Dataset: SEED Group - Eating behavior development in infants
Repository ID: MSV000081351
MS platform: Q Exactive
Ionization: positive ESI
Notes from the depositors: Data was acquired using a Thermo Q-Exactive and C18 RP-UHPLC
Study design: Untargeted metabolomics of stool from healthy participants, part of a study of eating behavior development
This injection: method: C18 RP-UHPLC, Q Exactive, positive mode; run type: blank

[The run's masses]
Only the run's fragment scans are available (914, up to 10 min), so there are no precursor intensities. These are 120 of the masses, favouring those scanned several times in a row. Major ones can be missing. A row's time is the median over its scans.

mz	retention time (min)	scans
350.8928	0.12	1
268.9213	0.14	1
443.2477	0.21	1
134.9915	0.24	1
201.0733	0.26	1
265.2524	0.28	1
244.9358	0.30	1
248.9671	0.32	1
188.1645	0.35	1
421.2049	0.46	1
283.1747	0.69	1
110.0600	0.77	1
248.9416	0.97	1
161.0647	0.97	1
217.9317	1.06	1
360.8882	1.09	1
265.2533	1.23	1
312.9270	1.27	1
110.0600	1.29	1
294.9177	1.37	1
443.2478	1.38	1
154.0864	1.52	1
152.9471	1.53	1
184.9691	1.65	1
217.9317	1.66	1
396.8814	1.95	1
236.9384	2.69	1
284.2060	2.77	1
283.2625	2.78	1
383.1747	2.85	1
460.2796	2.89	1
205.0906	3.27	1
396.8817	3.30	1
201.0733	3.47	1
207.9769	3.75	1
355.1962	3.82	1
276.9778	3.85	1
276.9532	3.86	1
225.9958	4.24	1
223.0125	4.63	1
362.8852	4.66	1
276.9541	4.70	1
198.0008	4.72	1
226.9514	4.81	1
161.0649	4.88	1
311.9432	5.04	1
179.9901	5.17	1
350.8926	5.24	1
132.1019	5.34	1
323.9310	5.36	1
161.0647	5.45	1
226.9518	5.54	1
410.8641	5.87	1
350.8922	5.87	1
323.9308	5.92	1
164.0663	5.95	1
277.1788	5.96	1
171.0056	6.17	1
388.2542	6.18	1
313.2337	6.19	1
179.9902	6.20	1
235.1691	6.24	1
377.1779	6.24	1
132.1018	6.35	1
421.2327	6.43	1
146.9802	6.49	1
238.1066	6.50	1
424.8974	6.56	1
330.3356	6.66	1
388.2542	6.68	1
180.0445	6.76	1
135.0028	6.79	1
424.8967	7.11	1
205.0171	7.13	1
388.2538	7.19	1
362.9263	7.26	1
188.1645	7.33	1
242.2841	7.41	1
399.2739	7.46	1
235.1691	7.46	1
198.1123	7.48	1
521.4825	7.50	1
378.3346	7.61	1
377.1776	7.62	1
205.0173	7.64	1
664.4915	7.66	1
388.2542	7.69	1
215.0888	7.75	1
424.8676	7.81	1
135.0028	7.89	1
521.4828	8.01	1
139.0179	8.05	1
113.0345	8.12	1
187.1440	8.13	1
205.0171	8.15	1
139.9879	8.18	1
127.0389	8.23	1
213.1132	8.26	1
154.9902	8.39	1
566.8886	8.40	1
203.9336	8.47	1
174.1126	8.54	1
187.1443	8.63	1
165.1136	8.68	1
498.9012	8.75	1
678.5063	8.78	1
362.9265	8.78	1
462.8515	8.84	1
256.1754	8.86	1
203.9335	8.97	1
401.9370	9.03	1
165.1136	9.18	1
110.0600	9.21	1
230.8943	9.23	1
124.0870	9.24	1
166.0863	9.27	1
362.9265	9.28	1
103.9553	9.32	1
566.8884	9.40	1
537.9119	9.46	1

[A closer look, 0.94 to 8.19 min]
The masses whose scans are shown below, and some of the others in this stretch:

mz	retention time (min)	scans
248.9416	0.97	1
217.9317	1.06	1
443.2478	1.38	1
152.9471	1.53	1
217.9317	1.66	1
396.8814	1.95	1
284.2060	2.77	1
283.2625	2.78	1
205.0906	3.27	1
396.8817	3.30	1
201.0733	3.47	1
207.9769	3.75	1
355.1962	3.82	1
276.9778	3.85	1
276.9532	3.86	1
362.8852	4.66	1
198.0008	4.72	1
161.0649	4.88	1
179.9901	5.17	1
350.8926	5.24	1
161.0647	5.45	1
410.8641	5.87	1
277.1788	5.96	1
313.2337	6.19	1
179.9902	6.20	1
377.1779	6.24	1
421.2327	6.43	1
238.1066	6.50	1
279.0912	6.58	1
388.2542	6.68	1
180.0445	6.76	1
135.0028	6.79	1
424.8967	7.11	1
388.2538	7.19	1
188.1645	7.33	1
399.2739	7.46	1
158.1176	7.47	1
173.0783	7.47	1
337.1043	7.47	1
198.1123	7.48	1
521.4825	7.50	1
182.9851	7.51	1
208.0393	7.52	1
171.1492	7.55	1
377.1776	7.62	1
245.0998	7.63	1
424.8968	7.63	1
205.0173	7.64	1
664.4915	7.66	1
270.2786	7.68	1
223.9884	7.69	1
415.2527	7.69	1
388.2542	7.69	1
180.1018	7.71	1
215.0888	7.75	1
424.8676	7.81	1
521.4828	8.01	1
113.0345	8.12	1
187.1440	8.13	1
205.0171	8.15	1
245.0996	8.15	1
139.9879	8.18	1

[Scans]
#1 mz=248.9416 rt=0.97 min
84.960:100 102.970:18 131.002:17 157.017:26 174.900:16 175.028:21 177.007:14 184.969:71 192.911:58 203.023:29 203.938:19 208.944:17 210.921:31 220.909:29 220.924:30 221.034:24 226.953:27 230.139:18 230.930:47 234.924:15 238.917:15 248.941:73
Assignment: Reads as inorganic or metal-containing ion.

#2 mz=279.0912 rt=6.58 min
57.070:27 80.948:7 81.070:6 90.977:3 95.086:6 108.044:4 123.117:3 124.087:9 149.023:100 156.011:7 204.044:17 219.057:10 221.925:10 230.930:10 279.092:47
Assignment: Ion formula probably C18H16OP+. Much of the strong signal is not assigned to this ion.

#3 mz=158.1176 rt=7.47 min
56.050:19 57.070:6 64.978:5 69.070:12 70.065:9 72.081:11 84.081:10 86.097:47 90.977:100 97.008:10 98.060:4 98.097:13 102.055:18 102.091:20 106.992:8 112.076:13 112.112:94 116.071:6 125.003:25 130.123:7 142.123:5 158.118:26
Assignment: Losses from the precursor: CH2O2 to 112.112, C2H6O to 112.076, C4H8 to 102.055, C2H4O2 to 98.097. Likely formula C8H15NO2 ([M+H]+, ion C8H16NO2+).

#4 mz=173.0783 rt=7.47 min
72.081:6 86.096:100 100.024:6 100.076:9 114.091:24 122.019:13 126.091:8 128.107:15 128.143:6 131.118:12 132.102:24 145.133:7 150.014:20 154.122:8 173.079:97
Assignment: Low-mass fragments fit 100.076 C5H10NO+.

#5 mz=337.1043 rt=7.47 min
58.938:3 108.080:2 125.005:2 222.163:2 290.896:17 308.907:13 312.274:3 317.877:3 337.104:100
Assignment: Composition C18H18NaO5+; not identified further. This ion alone may not settle the call.

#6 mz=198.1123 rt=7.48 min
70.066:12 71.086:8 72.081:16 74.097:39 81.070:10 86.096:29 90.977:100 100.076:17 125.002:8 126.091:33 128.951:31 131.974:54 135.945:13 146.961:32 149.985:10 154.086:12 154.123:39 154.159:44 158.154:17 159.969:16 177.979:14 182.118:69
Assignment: Losses from the precursor: CO2 to 154.123. Ion formula probably C10H16NO3+. This ion alone may not settle the call. Much of the strong signal is not assigned to this ion.

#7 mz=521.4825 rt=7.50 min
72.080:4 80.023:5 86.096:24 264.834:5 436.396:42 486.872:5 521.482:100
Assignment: Low-mass fragments fit 86.096 C5H12N+, 72.080 C4H10N+. Commonly read as 86.096 (leucine or isoleucine immonium), though other structures fit. Ranked ion formulas (unconfirmed): C36H61N2+ 0.77.

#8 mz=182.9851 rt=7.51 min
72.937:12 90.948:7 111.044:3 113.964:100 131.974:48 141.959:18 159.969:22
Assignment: Reads as inorganic or metal-containing ion.

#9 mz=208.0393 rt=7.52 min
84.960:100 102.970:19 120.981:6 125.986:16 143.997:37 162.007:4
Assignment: Likely calcium adduct ion: CaC7H10N3O2+.

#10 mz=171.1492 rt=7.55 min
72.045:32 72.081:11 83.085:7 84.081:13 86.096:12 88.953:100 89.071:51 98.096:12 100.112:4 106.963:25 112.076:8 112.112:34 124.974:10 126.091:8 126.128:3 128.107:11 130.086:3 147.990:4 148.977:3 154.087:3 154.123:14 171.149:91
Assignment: Losses from the precursor: NH3 to 154.123. Likely formula C9H18N2O ([M+H]+, ion C9H19N2O+).

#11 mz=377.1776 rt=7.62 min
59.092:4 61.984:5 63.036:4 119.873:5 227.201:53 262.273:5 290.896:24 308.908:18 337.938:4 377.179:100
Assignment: Ion formula probably C15H30NaO9+. This ion alone may not settle the call.

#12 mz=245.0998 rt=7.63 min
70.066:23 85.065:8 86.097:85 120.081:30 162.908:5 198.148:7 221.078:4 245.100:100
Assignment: Low-mass fragments fit 120.081 C8H10N+, 86.097 C5H12N+, 85.065 C5H9O+, 70.066 C4H8N+. Commonly read as 120.081 (phenylalanine immonium), 86.097 (leucine or isoleucine immonium), 70.066 (proline immonium), though other structures fit.

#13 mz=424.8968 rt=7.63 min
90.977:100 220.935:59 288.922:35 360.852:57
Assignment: Reads as inorganic or metal-containing ion.

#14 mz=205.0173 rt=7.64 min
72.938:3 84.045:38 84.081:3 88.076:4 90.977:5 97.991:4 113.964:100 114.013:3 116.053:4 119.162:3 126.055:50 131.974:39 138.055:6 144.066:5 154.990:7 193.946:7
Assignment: Reads as inorganic or metal-containing ion. A better scan would help confirm this.

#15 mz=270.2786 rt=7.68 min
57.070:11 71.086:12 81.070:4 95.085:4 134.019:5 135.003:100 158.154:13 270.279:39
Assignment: Likely formula C17H35NO ([M+H]+, ion C17H36NO+). Much of the strong signal is not assigned to this ion.

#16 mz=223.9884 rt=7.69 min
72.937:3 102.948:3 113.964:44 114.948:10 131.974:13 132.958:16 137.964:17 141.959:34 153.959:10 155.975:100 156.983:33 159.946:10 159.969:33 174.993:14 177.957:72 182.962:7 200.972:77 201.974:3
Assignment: Reads as inorganic or metal-containing ion.

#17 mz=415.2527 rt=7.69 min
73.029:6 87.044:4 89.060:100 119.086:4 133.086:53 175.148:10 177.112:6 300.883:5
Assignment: [M+H]+ of C18H38O10; best candidate, uncertain: Nonaethylene glycol, OCCOCCOCCOCCOCCOCCOCCOCCOCCO. Class: Organooxygen compounds.
Structure candidates for C18H38O10 [M+H]+, most likely first: Nonaethylene glycol, OCCOCCOCCOCCOCCOCCOCCOCCOCCO 53% | other 47%

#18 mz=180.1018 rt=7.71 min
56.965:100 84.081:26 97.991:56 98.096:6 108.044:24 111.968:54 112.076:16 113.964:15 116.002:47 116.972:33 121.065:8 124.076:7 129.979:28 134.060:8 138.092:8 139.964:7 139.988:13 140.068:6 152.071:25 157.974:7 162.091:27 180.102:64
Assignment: Losses from the precursor: H2O to 162.091, C2H4 to 152.071. Likely formula C10H13NO2 ([M+H]+, ion C10H14NO2+). Much of the strong signal is not assigned to this ion.

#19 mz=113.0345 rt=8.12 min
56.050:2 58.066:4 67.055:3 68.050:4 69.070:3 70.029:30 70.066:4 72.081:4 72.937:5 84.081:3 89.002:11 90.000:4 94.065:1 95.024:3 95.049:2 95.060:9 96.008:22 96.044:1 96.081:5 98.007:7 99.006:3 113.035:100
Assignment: Losses from the precursor: NH3 to 96.008, H2O to 95.024, HNCO to 70.029. [M+H]+ of C4H4N2O2; best candidate, uncertain: Uracil, O=c1cc[nH]c(=O)[nH]1.

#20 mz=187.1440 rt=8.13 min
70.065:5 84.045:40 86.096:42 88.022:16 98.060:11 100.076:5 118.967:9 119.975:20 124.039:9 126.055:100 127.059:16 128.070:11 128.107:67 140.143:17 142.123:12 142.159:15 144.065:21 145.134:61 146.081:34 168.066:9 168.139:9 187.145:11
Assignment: Losses from the precursor: C2H2O to 145.134, CH3NO to 142.123, C3H9N to 128.070. Likely formula C9H18N2O2 ([M+H]+, ion C9H19N2O2+). Class: Carboxylic acids and derivatives.
Structure candidates for C9H18N2O2 [M+H]+, most likely first: N-(5-acetamidopentyl)acetamide, CC(=O)NCCCCCNC(C)=O 23% | other 77%

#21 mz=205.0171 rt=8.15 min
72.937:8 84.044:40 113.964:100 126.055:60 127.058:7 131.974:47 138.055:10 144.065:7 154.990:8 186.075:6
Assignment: Reads as inorganic or metal-containing ion. A better scan would help confirm this.

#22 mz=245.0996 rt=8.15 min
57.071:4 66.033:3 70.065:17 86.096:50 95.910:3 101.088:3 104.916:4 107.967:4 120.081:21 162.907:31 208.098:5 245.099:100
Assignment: Low-mass fragments fit 120.081 C8H10N+, 86.096 C5H12N+, 70.065 C4H8N+, 66.033 C4H4N+, 57.071 C4H9+. Commonly read as 120.081 (phenylalanine immonium), 86.096 (leucine or isoleucine immonium), 70.065 (proline immonium), though other structures fit.

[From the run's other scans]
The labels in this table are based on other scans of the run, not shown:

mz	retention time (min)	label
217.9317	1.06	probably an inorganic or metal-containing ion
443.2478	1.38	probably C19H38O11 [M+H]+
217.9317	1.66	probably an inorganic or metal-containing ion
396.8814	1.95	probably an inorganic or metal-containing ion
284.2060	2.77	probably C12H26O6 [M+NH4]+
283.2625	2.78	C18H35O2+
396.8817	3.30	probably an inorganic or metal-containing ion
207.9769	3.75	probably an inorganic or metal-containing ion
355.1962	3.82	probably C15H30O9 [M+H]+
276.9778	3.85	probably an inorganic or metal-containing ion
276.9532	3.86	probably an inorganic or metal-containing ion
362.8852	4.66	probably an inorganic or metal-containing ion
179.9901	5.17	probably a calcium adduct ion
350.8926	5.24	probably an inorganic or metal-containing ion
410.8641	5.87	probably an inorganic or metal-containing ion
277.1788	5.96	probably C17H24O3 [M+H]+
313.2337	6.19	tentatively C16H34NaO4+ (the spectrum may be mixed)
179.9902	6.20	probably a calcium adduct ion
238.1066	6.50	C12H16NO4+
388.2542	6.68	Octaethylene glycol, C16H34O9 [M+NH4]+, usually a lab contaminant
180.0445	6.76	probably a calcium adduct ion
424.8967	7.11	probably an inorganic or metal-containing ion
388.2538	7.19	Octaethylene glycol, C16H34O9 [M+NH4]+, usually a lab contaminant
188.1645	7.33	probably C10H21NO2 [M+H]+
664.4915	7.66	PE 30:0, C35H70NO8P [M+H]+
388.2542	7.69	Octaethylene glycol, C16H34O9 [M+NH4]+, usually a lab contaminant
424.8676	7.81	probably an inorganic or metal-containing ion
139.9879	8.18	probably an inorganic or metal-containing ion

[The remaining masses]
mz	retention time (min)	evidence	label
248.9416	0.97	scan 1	probably an inorganic or metal-containing ion
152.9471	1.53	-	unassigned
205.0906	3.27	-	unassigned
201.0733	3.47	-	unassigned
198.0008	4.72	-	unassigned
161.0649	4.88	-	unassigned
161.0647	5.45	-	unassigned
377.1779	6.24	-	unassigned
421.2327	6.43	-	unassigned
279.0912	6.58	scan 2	tentatively C18H16OP+ (the spectrum may be mixed)
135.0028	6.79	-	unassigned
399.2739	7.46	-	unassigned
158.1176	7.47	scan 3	probably C8H15NO2 [M+H]+
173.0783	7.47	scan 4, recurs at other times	unassigned (perhaps background, or a peak's tail)
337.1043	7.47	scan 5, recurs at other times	probably C18H18NaO5+ (perhaps background, or a peak's tail)
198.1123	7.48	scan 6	tentatively C10H16NO3+ (the spectrum may be mixed)
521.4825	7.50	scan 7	unassigned
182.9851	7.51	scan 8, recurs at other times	probably an inorganic or metal-containing ion (perhaps background, or a peak's tail)
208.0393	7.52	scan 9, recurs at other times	probably a calcium adduct ion (perhaps background, or a peak's tail)
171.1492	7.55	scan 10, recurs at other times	probably C9H18N2O [M+H]+ (perhaps background, or a peak's tail)
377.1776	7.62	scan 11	tentatively C15H30NaO9+
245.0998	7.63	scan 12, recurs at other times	unassigned (perhaps background, or a peak's tail)
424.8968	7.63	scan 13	probably an inorganic or metal-containing ion
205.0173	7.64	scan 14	probably an inorganic or metal-containing ion
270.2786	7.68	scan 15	probably C17H35NO [M+H]+ (the spectrum may be mixed)
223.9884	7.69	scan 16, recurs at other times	probably an inorganic or metal-containing ion (perhaps background, or a peak's tail)
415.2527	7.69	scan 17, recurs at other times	tentatively Nonaethylene glycol, C18H38O10 [M+H]+, usually a lab contaminant (perhaps background, or a peak's tail)
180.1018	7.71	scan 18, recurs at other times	probably C10H13NO2 [M+H]+ (the spectrum may be mixed) (perhaps background, or a peak's tail)
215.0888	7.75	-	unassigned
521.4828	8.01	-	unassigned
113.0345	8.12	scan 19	tentatively Uracil, C4H4N2O2 [M+H]+
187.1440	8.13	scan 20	probably C9H18N2O2 [M+H]+
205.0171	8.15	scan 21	probably an inorganic or metal-containing ion
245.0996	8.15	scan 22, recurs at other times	unassigned (perhaps background, or a peak's tail)